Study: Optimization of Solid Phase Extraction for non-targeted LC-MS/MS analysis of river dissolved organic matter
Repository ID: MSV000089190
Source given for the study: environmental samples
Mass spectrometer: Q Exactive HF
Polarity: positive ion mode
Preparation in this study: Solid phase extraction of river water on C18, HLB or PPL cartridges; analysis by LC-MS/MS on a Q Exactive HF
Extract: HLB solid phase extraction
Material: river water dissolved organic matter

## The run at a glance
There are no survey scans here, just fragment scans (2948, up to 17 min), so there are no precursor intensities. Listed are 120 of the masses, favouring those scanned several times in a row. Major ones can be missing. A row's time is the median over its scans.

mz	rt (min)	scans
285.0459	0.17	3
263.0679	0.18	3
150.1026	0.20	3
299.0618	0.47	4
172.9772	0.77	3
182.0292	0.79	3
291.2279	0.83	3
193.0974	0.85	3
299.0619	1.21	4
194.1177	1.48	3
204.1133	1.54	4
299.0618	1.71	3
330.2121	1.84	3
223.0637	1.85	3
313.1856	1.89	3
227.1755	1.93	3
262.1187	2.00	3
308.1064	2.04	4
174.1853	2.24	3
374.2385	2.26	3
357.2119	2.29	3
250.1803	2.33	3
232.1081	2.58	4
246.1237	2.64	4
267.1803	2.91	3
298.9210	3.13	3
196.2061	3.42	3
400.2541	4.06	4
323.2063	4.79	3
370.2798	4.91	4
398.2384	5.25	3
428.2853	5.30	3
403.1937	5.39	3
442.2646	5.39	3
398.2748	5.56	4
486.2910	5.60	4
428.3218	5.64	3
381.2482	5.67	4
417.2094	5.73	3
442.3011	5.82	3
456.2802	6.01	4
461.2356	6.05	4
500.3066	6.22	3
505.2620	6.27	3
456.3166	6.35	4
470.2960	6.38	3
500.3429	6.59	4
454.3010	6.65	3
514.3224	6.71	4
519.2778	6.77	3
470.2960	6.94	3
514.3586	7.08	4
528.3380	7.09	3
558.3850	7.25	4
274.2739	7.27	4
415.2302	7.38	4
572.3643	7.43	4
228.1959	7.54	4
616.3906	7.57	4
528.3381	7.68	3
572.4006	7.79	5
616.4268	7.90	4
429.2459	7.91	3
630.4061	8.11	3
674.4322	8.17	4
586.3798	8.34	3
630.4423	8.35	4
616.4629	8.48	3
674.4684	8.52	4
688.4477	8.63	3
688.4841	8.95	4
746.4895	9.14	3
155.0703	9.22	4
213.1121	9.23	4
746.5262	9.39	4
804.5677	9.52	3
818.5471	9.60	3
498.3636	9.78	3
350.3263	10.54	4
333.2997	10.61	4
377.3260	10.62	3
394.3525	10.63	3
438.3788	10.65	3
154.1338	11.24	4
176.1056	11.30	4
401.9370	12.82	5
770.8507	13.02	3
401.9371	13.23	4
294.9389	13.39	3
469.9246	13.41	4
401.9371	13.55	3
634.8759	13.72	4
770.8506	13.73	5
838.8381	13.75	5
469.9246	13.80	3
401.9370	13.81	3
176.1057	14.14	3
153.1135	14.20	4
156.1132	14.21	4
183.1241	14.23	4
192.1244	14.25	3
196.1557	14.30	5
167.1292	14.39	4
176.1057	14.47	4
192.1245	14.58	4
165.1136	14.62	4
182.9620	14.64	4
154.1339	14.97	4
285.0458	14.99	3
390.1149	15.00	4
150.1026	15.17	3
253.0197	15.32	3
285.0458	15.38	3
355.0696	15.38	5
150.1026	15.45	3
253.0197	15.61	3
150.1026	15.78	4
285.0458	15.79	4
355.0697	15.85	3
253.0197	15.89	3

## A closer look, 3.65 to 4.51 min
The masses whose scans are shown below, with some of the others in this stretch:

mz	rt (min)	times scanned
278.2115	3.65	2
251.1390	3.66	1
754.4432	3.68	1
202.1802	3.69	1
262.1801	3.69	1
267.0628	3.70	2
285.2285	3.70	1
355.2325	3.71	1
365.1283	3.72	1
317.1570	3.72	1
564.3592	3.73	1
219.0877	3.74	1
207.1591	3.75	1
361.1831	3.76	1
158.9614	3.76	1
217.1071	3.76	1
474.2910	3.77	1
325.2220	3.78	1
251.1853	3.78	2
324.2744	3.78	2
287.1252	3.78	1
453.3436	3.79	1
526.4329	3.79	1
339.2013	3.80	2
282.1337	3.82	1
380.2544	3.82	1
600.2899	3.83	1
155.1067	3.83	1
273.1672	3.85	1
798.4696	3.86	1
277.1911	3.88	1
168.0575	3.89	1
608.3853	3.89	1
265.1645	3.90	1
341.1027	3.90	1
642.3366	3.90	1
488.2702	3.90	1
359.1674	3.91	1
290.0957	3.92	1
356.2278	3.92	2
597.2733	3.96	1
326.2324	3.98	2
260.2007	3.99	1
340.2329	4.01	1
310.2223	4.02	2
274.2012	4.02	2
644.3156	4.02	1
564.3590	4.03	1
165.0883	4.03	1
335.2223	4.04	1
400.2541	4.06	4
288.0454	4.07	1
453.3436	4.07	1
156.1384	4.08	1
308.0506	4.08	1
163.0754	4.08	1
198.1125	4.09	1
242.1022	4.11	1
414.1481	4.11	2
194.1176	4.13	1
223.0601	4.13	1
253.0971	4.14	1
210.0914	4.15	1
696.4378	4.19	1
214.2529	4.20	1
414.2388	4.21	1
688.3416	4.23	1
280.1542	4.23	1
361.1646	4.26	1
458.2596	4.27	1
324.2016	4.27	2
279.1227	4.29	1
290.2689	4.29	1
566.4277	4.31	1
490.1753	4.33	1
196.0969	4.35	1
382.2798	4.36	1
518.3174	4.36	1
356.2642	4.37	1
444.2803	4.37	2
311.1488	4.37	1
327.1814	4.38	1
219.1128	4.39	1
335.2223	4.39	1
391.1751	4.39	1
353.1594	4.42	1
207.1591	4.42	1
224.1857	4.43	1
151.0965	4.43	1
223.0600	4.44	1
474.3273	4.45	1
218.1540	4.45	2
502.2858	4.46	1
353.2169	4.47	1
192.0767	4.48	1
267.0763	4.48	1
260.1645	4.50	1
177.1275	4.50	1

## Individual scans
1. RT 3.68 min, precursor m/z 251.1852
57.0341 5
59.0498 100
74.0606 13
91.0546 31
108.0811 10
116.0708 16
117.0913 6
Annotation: Tentatively Tetrapropylene glycol, CC(O)COC(C)COC(C)COC(C)CO or a related isomer (C12H26O5, [M+H]+).
Peak formulas, by exact mass: 117.0913 C6H13O2+ | 91.0546 C7H7+ | 59.0498 C3H7O+ | 57.0341 C3H5O+
Possible structures for C12H26O5 [M+H]+ (probability): Tetrapropylene glycol, CC(O)COC(C)COC(C)COC(C)CO (0.39) | something else (0.61)

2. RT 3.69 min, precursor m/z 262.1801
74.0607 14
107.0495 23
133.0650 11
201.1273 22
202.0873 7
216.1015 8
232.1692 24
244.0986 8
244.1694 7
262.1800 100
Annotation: Ion formula C16H24NO2+; adduct and structure open.
Peak formulas, by exact mass: 262.1800 precursor | 244.1694 C16H22NO+ | 232.1692 C15H22NO+ | 201.1273 C14H17O+ | 133.0650 C9H9O+ | 107.0495 C7H7O+ | 74.0607 C3H8NO+
Possible structures (probability): 4-(3-methyl-1-oxa-3-azaspiro[5.5]undecan-5-yl)phenol, CN1COC2(CCCCC2)C(c2ccc(O)cc2)C1 as [M+H]+ (0.17) | C[N+](C)([O-])CC(c1ccc(O)cc1)C1(O)CCCCC1 as [M+H-H2O]+ (0.04) | something else (0.79)

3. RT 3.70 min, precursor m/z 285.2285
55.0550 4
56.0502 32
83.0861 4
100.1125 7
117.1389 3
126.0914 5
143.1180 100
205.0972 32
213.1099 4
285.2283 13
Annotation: Best ion formula, uncertain: C14H29N4O2+.
Peak formulas, by exact mass: 285.2283 precursor | 143.1180 C7H15N2O+ | 126.0914 C7H12NO+ | 100.1125 C6H14N+ | 83.0861 C6H11+ | 56.0502 C3H6N+

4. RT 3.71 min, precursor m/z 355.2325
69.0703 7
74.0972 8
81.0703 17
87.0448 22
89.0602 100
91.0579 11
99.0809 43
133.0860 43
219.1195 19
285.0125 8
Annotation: Ion C16H35O8+, likely [M+H]+ of C16H34O8; structure open. Class: Organooxygen compounds.
Peak formulas, by exact mass: 133.0860 C6H13O3+ | 99.0809 C6H11O+ | 89.0602 C4H9O2+ | 87.0448 C4H7O2+ | 81.0703 C6H9+ | 69.0703 C5H9+
Possible structures for C16H34O8 [M+H]+ (probability): CCC(CO)(COCCOCCO)COCCOCCOCCO (in silico) (0.11) | OCCOCCOCCOCCCCOCCOCCOCCO (0.05) | something else (0.84)

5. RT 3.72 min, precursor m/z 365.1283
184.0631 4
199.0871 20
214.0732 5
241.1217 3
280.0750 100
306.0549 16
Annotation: Ion C16H21N4O4S+, likely [M+H]+ of C16H20N4O4S; structure open. Class: Pyridines and derivatives.
Peak formulas, by exact mass: 306.0549 C13H12N3O4S+ | 280.0750 C12H14N3O3S+
Possible structures for C16H20N4O4S [M+H]+ (probability): COc1cccc(Nc2ccncc2S(=O)(=O)NC(=O)NC(C)C)c1 (0.13) | 4'-hydroxy torasemide, Cc1cc(Nc2ccncc2S(=O)(=O)NC(=O)NC(C)C)ccc1O (0.06) | something else (0.81)

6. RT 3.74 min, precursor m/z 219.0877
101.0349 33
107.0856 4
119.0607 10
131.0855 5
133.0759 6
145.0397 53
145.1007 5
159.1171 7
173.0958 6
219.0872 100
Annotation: Ion C10H11N4O2+, likely [M+H]+ of C10H10N4O2; structure open.
Peak formulas, by exact mass: 219.0872 precursor | 145.0397 C8H5N2O+ | 133.0759 C8H9N2+ | 119.0607 C7H7N2+ | 107.0856 C8H11+ | 101.0349 C3H5N2O2+
Possible structures for C10H10N4O2 [M+H]+ (probability): COc1nc(Nc2ccccc2)[nH]c(=O)n1 (in silico) (0.10) | 4-methoxy-6-phenoxy-1,3,5-triazin-2-amine, COc1nc(N)nc(Oc2ccccc2)n1 (0.04) | something else (0.86)

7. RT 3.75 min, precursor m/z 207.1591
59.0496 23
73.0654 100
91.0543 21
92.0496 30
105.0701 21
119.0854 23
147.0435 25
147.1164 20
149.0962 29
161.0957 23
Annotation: Best ion formula, uncertain: C10H23O4+.

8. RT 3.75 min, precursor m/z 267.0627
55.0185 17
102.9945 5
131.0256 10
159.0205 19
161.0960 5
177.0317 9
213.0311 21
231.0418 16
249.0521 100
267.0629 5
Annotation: [M+H]+ of C9H15O7P; best candidate, uncertain: 3-[bis(2-carboxyethyl)phosphoryl]propanoic acid, O=C(O)CCP(=O)(CCC(=O)O)CCC(=O)O. Class: Carboxylic acids and derivatives.
Peak formulas, by exact mass: 267.0629 precursor | 249.0521 C9H14O6P+ | 231.0418 C9H12O5P+ | 213.0311 C9H10O4P+ | 177.0317 C6H10O4P+ | 159.0205 C6H8O3P+ | 55.0185 C3H3O+
Possible structures for C9H15O7P [M+H]+ (probability): 3-[bis(2-carboxyethyl)phosphoryl]propanoic acid, O=C(O)CCP(=O)(CCC(=O)O)CCC(=O)O (0.52) | something else (0.48)

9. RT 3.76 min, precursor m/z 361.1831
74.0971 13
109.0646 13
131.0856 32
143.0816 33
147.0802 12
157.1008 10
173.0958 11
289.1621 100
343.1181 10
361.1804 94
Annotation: Low-mass fragments fit 143.0816 C6H11N2O2+, 131.0856 C10H11+, 109.0646 C7H9O+.

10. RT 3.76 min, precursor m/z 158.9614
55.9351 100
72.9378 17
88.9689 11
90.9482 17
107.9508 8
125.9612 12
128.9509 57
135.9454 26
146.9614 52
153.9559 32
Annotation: Likely salt cluster ion.

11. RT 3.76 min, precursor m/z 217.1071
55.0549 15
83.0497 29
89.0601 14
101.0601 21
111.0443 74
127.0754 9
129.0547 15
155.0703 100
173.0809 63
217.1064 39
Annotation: Ion formula C10H17O5+; adduct and structure open.
Peak formulas, by exact mass: 217.1064 precursor | 173.0809 C8H13O4+ | 155.0703 C8H11O3+ | 129.0547 C6H9O3+ | 127.0754 C7H11O2+ | 111.0443 C6H7O2+ | 101.0601 C5H9O2+ | 89.0601 C4H9O2+ | 83.0497 C5H7O+ | 55.0549 C4H7+

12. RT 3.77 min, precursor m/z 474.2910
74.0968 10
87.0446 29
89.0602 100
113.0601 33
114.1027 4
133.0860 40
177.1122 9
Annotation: Ion C20H44NO11+, likely [M+NH4]+ of C20H40O11; structure open.
Peak formulas, by exact mass: 177.1122 C8H17O4+ | 133.0860 C6H13O3+ | 113.0601 C6H9O2+ | 89.0602 C4H9O2+ | 87.0446 C4H7O2+
Possible structures for C20H40O11 [M+NH4]+ (probability): O=C(O)CCCOCCOCCOCCOCCOCCOCCOCCOCCO (in silico) (0.07) | COC(=O)CCOCCOCCOCCOCCOCCOCCOCCOCCO (0.06) | something else (0.87)

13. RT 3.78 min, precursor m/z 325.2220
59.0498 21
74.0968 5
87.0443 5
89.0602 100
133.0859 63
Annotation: Ion C15H33O7+, likely [M+H]+ of C15H32O7; structure open.
Peak formulas, by exact mass: 133.0859 C6H13O3+ | 89.0602 C4H9O2+ | 87.0443 C4H7O2+ | 59.0498 C3H7O+

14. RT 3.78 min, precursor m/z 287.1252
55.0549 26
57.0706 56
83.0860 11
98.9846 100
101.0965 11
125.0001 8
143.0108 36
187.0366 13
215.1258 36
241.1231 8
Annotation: Ion C10H24O7P+, likely [M+H]+ of C10H23O7P; structure open. Class: Organic phosphoric acids and derivatives.
Peak formulas, by exact mass: 187.0366 C4H12O6P+ | 143.0108 C2H8O5P+ | 125.0001 C2H6O4P+ | 101.0965 C6H13O+ | 98.9846 H4O4P+ | 83.0860 C6H11+ | 57.0706 C4H9+ | 55.0549 C4H7+
Possible structures for C10H23O7P [M+H]+ (probability): CCCCOCCOP(=O)(OCCO)OCCO (in silico) (0.07) | CCCCOCCOP(=O)(O)OCCOCCO (in silico) (0.04) | something else (0.89)

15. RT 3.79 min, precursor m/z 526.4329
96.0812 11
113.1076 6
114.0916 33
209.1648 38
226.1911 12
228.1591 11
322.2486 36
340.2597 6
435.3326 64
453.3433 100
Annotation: Low-mass fragments fit 114.0916 C6H12NO+, 113.1076 C6H13N2+, 96.0812 C6H10N+.

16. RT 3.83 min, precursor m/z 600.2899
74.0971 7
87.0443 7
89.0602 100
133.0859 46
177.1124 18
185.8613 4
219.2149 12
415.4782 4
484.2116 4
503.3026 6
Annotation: [M+NH4]+ of C22H46O15S; best candidate, uncertain: O=S(=O)(O)OCCOCCOCCOCCOCCOCCOCCOCCOCCOCCOCCO.
Peak formulas, by exact mass: 177.1124 C8H17O4+ | 133.0859 C6H13O3+ | 89.0602 C4H9O2+ | 87.0443 C4H7O2+
Possible structures for C22H46O15S [M+NH4]+ (probability): O=S(=O)(O)OCCOCCOCCOCCOCCOCCOCCOCCOCCOCCOCCO (0.63) | something else (0.37)

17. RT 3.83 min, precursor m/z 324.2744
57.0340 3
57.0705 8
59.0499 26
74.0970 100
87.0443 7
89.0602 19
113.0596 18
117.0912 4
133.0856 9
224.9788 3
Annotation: Best ion formula, uncertain: C16H38NO5+.
Peak formulas, by exact mass: 133.0856 C6H13O3+ | 113.0596 C6H9O2+ | 89.0602 C4H9O2+ | 87.0443 C4H7O2+ | 59.0499 C3H7O+ | 57.0705 C4H9+

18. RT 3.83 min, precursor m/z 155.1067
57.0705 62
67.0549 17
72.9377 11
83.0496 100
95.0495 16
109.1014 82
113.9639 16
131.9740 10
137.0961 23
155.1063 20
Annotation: Ion C9H15O2+, likely [M+H]+ of C9H14O2; structure open.
Peak formulas, by exact mass: 155.1063 precursor | 137.0961 C9H13O+ | 109.1014 C8H13+ | 95.0495 C6H7O+ | 83.0496 C5H7O+ | 67.0549 C5H7+ | 57.0705 C4H9+

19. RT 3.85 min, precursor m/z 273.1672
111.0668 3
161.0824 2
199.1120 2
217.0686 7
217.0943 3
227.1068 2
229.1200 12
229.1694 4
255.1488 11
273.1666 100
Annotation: Comes out with scan 1, and the two masses fit one molecule, C12H26O5, as [M+H]+ there and [M+Na]+ here. The ion is then C12H26NaO5+.

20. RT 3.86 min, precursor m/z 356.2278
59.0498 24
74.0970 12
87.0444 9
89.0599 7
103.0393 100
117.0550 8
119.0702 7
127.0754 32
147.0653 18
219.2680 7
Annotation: Ion C15H34NO8+, likely [M+NH4]+ of C15H30O8; structure open.
Peak formulas, by exact mass: 147.0653 C6H11O4+ | 127.0754 C7H11O2+ | 119.0702 C5H11O3+ | 117.0550 C5H9O3+ | 103.0393 C4H7O3+ | 89.0599 C4H9O2+ | 87.0444 C4H7O2+ | 59.0498 C3H7O+

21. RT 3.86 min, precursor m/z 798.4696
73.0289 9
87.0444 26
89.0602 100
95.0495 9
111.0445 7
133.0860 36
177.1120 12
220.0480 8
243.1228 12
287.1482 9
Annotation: Low-mass fragments fit 133.0860 C6H13O3+, 111.0445 C6H7O2+, 95.0495 C6H7O+, 89.0602 C4H9O2+, 87.0444 C4H7O2+, 73.0289 C3H5O2+. Often a marker: 133.0860 (polyethylene glycol unit), 89.0602 (polyethylene glycol unit); isomers are possible.

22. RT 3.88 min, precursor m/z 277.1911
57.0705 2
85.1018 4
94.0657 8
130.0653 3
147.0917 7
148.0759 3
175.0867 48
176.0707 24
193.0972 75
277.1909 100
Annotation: Ion C16H25N2O2+, likely [M+H]+ of C16H24N2O2; structure open.
Peak formulas, by exact mass: 277.1909 precursor | 193.0972 C10H13N2O2+ | 176.0707 C10H10NO2+ | 175.0867 C10H11N2O+ | 148.0759 C9H10NO+ | 147.0917 C9H11N2+ | 94.0657 C6H8N+ | 85.1018 C6H13+

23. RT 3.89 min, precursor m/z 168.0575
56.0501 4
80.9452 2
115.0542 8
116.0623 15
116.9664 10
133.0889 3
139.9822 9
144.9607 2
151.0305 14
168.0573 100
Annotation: Ion C9H11ClN+, likely [M+H]+ of C9H10ClN; structure open.
Peak formulas, by exact mass: 168.0573 precursor | 151.0305 C9H8Cl+ | 116.0623 C9H8+• | 56.0501 C3H6N+
Possible structures for C9H10ClN [M+H]+ (probability): 1-(4-chlorophenyl)cyclopropan-1-amine, NC1(c2ccc(Cl)cc2)CC1 (0.21) | something else (0.79)

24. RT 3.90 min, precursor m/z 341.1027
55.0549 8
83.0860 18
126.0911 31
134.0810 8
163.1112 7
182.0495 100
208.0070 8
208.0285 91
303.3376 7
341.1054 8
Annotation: Low-mass fragments fit 134.0810 C5H12NO3+, 126.0911 C7H12NO+, 83.0860 C6H11+.

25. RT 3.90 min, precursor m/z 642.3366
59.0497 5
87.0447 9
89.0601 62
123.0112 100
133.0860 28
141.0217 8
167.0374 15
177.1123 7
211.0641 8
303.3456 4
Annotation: Low-mass fragments fit 133.0860 C6H13O3+, 89.0601 C4H9O2+, 87.0447 C4H7O2+. Often a marker: 133.0860 (polyethylene glycol unit), 89.0601 (polyethylene glycol unit); isomers are possible.

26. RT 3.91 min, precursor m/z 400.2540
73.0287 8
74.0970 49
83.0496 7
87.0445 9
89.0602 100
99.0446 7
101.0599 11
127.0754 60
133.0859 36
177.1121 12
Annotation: Best ion formula, uncertain: C17H38NO9+.
Peak formulas, by exact mass: 177.1121 C8H17O4+ | 133.0859 C6H13O3+ | 127.0754 C7H11O2+ | 101.0599 C5H9O2+ | 99.0446 C5H7O2+ | 89.0602 C4H9O2+ | 87.0445 C4H7O2+ | 83.0496 C5H7O+ | 73.0287 C3H5O2+

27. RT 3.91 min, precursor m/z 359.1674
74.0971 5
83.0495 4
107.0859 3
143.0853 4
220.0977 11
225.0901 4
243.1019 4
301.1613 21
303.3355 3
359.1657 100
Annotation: Low-mass fragments fit 143.0853 C11H11+, 107.0859 C8H11+, 83.0495 C5H7O+, 74.0971 C4H12N+.

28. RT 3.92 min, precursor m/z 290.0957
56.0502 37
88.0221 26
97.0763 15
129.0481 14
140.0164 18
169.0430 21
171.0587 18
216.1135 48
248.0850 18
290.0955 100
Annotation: [M+H]+ of C14H15N3O2S; best candidate, uncertain: Cc1c(N2CSCC2=O)c(=O)n(-c2ccccc2)n1C.
Peak formulas, by exact mass: 290.0955 precursor | 248.0850 C12H14N3OS+ | 216.1135 C12H14N3O+ | 171.0587 C7H11N2OS+ | 169.0430 C7H9N2OS+ | 140.0164 C6H6NOS+ | 129.0481 C5H9N2S+ | 97.0763 C5H9N2+ | 88.0221 C3H6NS+ | 56.0502 C3H6N+
Possible structures for C14H15N3O2S [M+H]+ (probability): Cc1c(N2CSCC2=O)c(=O)n(-c2ccccc2)n1C (0.60) | something else (0.40)

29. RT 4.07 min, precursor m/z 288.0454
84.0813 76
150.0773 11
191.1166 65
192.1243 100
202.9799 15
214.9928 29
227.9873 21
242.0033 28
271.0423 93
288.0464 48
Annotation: Best ion formula, uncertain: C9H15BrN5O+.
Peak formulas, by exact mass: 288.0464 precursor | 271.0423 C9H14BrN5+• | 242.0033 C7H9BrN5+ | 214.9928 C6H8BrN4+ | 192.1243 C9H14N5+ | 191.1166 C9H13N5+• | 150.0773 C6H8N5+ | 84.0813 C5H10N+

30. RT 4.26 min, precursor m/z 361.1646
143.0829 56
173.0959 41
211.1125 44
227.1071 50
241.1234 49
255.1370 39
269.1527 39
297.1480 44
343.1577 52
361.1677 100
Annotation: Ion C20H25O6+, likely [M+H]+ of C20H24O6; structure open.
Peak formulas, by exact mass: 361.1677 precursor | 241.1234 C16H17O2+ | 227.1071 C15H15O2+ | 211.1125 C15H15O+ | 173.0959 C12H13O+

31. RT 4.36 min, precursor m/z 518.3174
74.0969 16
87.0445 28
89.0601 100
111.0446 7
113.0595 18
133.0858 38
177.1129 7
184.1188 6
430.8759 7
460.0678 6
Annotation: Ion C22H48NO12+, likely [M+NH4]+ of C22H44O12; structure open.
Peak formulas, by exact mass: 177.1129 C8H17O4+ | 133.0858 C6H13O3+ | 113.0595 C6H9O2+ | 111.0446 C6H7O2+ | 89.0601 C4H9O2+ | 87.0445 C4H7O2+
Possible structures (probability): COC(=O)CCOCCOCCOCCOCCOCCOCCOCCOCCOCCO as [M+NH4]+ (0.10) | OCCOCCOCCOCCOCCOC=COCCOCCOCCOCCOCCO as [M+NH4]+ (in silico) (0.07) | NOCCOCCOCCOCCOCCOCCOCCOCCOCCOCCOCCO as [M+H]+ (0.03) | something else (0.80)

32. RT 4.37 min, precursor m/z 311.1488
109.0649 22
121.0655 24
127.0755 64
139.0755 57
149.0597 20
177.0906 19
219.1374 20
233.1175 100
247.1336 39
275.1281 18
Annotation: Ion C16H23O6+, likely [M+H]+ of C16H22O6; structure open.
Peak formulas, by exact mass: 275.1281 C16H19O4+ | 247.1336 C15H19O3+ | 233.1175 C14H17O3+ | 219.1374 C14H19O2+ | 177.0906 C11H13O2+ | 149.0597 C9H9O2+ | 139.0755 C8H11O2+ | 127.0755 C7H11O2+ | 121.0655 C8H9O+ | 109.0649 C7H9O+

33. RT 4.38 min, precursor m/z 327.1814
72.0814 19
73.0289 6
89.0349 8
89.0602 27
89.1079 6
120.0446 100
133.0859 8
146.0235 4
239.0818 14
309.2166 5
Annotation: Ion C18H23N4O2+, likely [M+H]+ of C18H22N4O2; structure open. Class: Benzene and substituted derivatives.
Peak formulas, by exact mass: 239.0818 C14H11N2O2+ | 120.0446 C7H6NO+ | 89.1079 C4H13N2+ | 89.0349 C2H5N2O2+ | 73.0289 C3H5O2+ | 72.0814 C4H10N+

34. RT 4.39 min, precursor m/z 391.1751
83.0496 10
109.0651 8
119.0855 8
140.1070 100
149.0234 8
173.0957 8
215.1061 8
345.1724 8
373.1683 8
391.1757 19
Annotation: Best ion formula, uncertain: C21H27O7+. Much of the strong signal is not assigned to this ion.

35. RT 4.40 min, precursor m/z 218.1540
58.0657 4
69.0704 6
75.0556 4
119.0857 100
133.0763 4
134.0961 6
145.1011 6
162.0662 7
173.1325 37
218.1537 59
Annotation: Ion formula C14H20NO+; adduct and structure open. Class: Benzene and substituted derivatives.
Peak formulas, by exact mass: 218.1537 precursor | 173.1325 C13H17+ | 145.1011 C11H13+ | 134.0961 C9H12N+ | 119.0857 C9H11+ | 69.0704 C5H9+

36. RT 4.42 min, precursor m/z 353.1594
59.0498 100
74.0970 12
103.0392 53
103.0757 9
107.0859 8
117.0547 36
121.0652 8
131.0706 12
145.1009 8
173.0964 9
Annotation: Ion C18H25O7+, likely [M+H]+ of C18H24O7; structure open.
Peak formulas, by exact mass: 173.0964 C12H13O+ | 145.1009 C11H13+ | 131.0706 C6H11O3+ | 121.0652 C8H9O+ | 117.0547 C5H9O3+ | 107.0859 C8H11+ | 103.0757 C5H11O2+ | 103.0392 C4H7O3+ | 59.0498 C3H7O+

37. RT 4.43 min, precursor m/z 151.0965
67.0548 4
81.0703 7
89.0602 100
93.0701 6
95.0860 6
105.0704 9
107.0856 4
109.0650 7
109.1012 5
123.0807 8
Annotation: Ion formula C6H15O4+; adduct and structure open. Class: Organooxygen compounds. Possibly formed in the source.
Peak formulas, by exact mass: 89.0602 C4H9O2+ | 67.0548 C5H7+

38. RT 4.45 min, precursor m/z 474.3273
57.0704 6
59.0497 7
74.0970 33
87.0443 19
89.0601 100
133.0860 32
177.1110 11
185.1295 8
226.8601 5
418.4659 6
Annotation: Ion formula C21H48NO10+; adduct and structure open. Class: Organooxygen compounds.
Peak formulas, by exact mass: 133.0860 C6H13O3+ | 89.0601 C4H9O2+ | 87.0443 C4H7O2+ | 59.0497 C3H7O+ | 57.0704 C4H9+

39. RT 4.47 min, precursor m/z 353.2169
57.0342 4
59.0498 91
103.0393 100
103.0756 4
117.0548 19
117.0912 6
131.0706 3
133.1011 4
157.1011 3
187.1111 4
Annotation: Ion formula C16H33O8+; adduct and structure open.
Peak formulas, by exact mass: 117.0912 C6H13O2+ | 117.0548 C5H9O3+ | 103.0393 C4H7O3+ | 59.0498 C3H7O+ | 57.0342 C3H5O+

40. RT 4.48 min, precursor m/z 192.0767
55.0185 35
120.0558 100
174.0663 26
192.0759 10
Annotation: Ion C9H10N3O2+, likely [M+H]+ of C9H9N3O2; structure open.
Peak formulas, by exact mass: 192.0759 precursor | 174.0663 C9H8N3O+ | 120.0558 C6H6N3+ | 55.0185 C3H3O+
Possible structures for C9H9N3O2 [M+H]+ (probability): 3-(benzotriazol-2-yl)propanoic acid, O=C(O)CCn1nc2ccccc2n1 (0.18) | something else (0.82)

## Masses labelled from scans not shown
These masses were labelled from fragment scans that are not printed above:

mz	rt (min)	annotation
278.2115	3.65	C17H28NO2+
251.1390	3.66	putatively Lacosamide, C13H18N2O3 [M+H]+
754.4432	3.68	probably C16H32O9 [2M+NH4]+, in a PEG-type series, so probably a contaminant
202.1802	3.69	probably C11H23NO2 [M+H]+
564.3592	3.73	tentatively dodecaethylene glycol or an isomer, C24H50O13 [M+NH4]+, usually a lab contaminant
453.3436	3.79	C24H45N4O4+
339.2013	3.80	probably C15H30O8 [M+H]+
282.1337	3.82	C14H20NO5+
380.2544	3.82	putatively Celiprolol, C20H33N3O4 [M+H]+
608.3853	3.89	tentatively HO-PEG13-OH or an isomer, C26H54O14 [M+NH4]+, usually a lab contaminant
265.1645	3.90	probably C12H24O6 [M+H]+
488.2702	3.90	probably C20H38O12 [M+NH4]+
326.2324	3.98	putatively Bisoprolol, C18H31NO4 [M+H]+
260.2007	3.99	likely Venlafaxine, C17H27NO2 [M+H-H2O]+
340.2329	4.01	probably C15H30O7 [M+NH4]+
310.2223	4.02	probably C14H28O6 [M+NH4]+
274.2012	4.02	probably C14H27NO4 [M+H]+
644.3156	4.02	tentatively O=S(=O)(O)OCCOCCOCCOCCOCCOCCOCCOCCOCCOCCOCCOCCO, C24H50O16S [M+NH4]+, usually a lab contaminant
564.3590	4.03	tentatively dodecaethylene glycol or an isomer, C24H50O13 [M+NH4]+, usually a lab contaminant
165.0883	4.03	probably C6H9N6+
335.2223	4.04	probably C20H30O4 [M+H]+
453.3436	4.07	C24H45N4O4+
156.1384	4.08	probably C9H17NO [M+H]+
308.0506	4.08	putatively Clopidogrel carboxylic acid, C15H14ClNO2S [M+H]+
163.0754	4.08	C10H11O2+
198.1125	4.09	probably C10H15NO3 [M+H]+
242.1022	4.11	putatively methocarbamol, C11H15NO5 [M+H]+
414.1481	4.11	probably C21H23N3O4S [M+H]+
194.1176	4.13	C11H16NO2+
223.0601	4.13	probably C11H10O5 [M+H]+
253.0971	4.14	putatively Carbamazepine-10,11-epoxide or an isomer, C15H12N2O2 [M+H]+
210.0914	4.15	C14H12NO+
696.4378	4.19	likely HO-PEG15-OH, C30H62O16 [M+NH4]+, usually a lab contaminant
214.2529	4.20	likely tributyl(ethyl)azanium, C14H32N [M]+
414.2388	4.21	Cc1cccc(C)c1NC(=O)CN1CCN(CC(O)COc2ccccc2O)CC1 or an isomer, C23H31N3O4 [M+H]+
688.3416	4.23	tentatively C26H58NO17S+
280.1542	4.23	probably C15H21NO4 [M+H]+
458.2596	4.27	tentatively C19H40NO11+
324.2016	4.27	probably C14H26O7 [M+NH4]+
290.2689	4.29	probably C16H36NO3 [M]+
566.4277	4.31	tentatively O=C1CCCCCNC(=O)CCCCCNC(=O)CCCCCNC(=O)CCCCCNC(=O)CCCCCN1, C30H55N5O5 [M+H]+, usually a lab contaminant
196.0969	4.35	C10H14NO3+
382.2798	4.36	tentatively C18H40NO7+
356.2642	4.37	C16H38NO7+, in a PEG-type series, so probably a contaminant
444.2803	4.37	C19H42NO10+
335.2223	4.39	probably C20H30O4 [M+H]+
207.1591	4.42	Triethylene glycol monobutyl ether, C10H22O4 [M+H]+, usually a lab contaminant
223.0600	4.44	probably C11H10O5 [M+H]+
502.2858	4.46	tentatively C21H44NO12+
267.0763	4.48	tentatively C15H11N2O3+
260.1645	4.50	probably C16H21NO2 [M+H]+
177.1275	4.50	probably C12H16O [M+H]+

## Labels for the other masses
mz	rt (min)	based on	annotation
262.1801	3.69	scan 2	C16H24NO2+
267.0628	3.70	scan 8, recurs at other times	tentatively 3-[bis(2-carboxyethyl)phosphoryl]propanoic acid, C9H15O7P [M+H]+ (perhaps background, or a peak's tail)
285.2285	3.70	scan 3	tentatively C14H29N4O2+
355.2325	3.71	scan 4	probably C16H34O8 [M+H]+
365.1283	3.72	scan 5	probably C16H20N4O4S [M+H]+
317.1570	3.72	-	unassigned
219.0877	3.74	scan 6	probably C10H10N4O2 [M+H]+
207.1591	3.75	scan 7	tentatively C10H23O4+
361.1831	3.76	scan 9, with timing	probably [M+Na]+ of the molecule that gives 339.2013 (C15H30O8)
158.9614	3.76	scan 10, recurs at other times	probably a salt cluster ion (perhaps background, or a peak's tail)
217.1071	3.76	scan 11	C10H17O5+
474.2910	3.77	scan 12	probably C20H40O11 [M+NH4]+, in a PEG-type series, so probably a contaminant
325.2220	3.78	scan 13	probably C15H32O7 [M+H]+
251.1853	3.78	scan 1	tentatively Tetrapropylene glycol or an isomer, C12H26O5 [M+H]+, usually a lab contaminant
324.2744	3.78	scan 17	tentatively C16H38NO5+
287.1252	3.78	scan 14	probably C10H23O7P [M+H]+
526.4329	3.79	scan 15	unassigned
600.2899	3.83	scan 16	tentatively O=S(=O)(O)OCCOCCOCCOCCOCCOCCOCCOCCOCCOCCOCCO, C22H46O15S [M+NH4]+, usually a lab contaminant
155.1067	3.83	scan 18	probably C9H14O2 [M+H]+
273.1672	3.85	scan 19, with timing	probably [M+Na]+ of the molecule that gives 251.1853 (tentatively Tetrapropylene glycol or an isomer), usually a lab contaminant
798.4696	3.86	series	probably an ethoxylated polymer, one of a series 44.026 Da apart in neutral mass
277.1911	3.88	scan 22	probably C16H24N2O2 [M+H]+
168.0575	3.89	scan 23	probably C9H10ClN [M+H]+
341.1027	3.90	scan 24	unassigned
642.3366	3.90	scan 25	unassigned
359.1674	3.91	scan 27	unassigned
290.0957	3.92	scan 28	tentatively Cc1c(N2CSCC2=O)c(=O)n(-c2ccccc2)n1C, C14H15N3O2S [M+H]+
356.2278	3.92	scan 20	probably C15H30O8 [M+NH4]+
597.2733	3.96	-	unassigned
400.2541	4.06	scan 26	tentatively C17H38NO9+
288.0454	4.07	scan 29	tentatively C9H15BrN5O+
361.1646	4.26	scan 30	probably C20H24O6 [M+H]+
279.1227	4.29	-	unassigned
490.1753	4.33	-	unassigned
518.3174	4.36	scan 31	probably C22H44O12 [M+NH4]+, in a PEG-type series, so probably a contaminant
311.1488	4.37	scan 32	probably C16H22O6 [M+H]+
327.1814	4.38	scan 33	probably C18H22N4O2 [M+H]+
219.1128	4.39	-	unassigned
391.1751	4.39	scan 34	tentatively C21H27O7+ (the spectrum may be mixed)
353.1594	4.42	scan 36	probably C18H24O7 [M+H]+
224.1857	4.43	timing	probably [M+NH4]+ of the molecule that gives 207.1591 (Triethylene glycol monobutyl ether), usually a lab contaminant
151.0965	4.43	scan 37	C6H15O4+
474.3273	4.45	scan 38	C21H48NO10+
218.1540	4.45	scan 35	C14H20NO+
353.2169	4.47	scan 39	C16H33O8+
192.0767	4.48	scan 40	probably C9H9N3O2 [M+H]+

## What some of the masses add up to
- At 3.78 min, 2 masses probably come from one molecule, tentatively Tetrapropylene glycol or an isomer (C12H26O5), usually a lab contaminant: 251.1853 [M+H]+ and 273.1672 [M+Na]+.
- At 3.80 min, 2 masses probably come from one molecule, C15H30O8: 339.2013 [M+H]+ and 361.1831 [M+Na]+.
- At 4.42 min, 2 masses probably come from one molecule, Triethylene glycol monobutyl ether (C10H22O4), usually a lab contaminant: 207.1591 [M+H]+ and 224.1857 [M+NH4]+.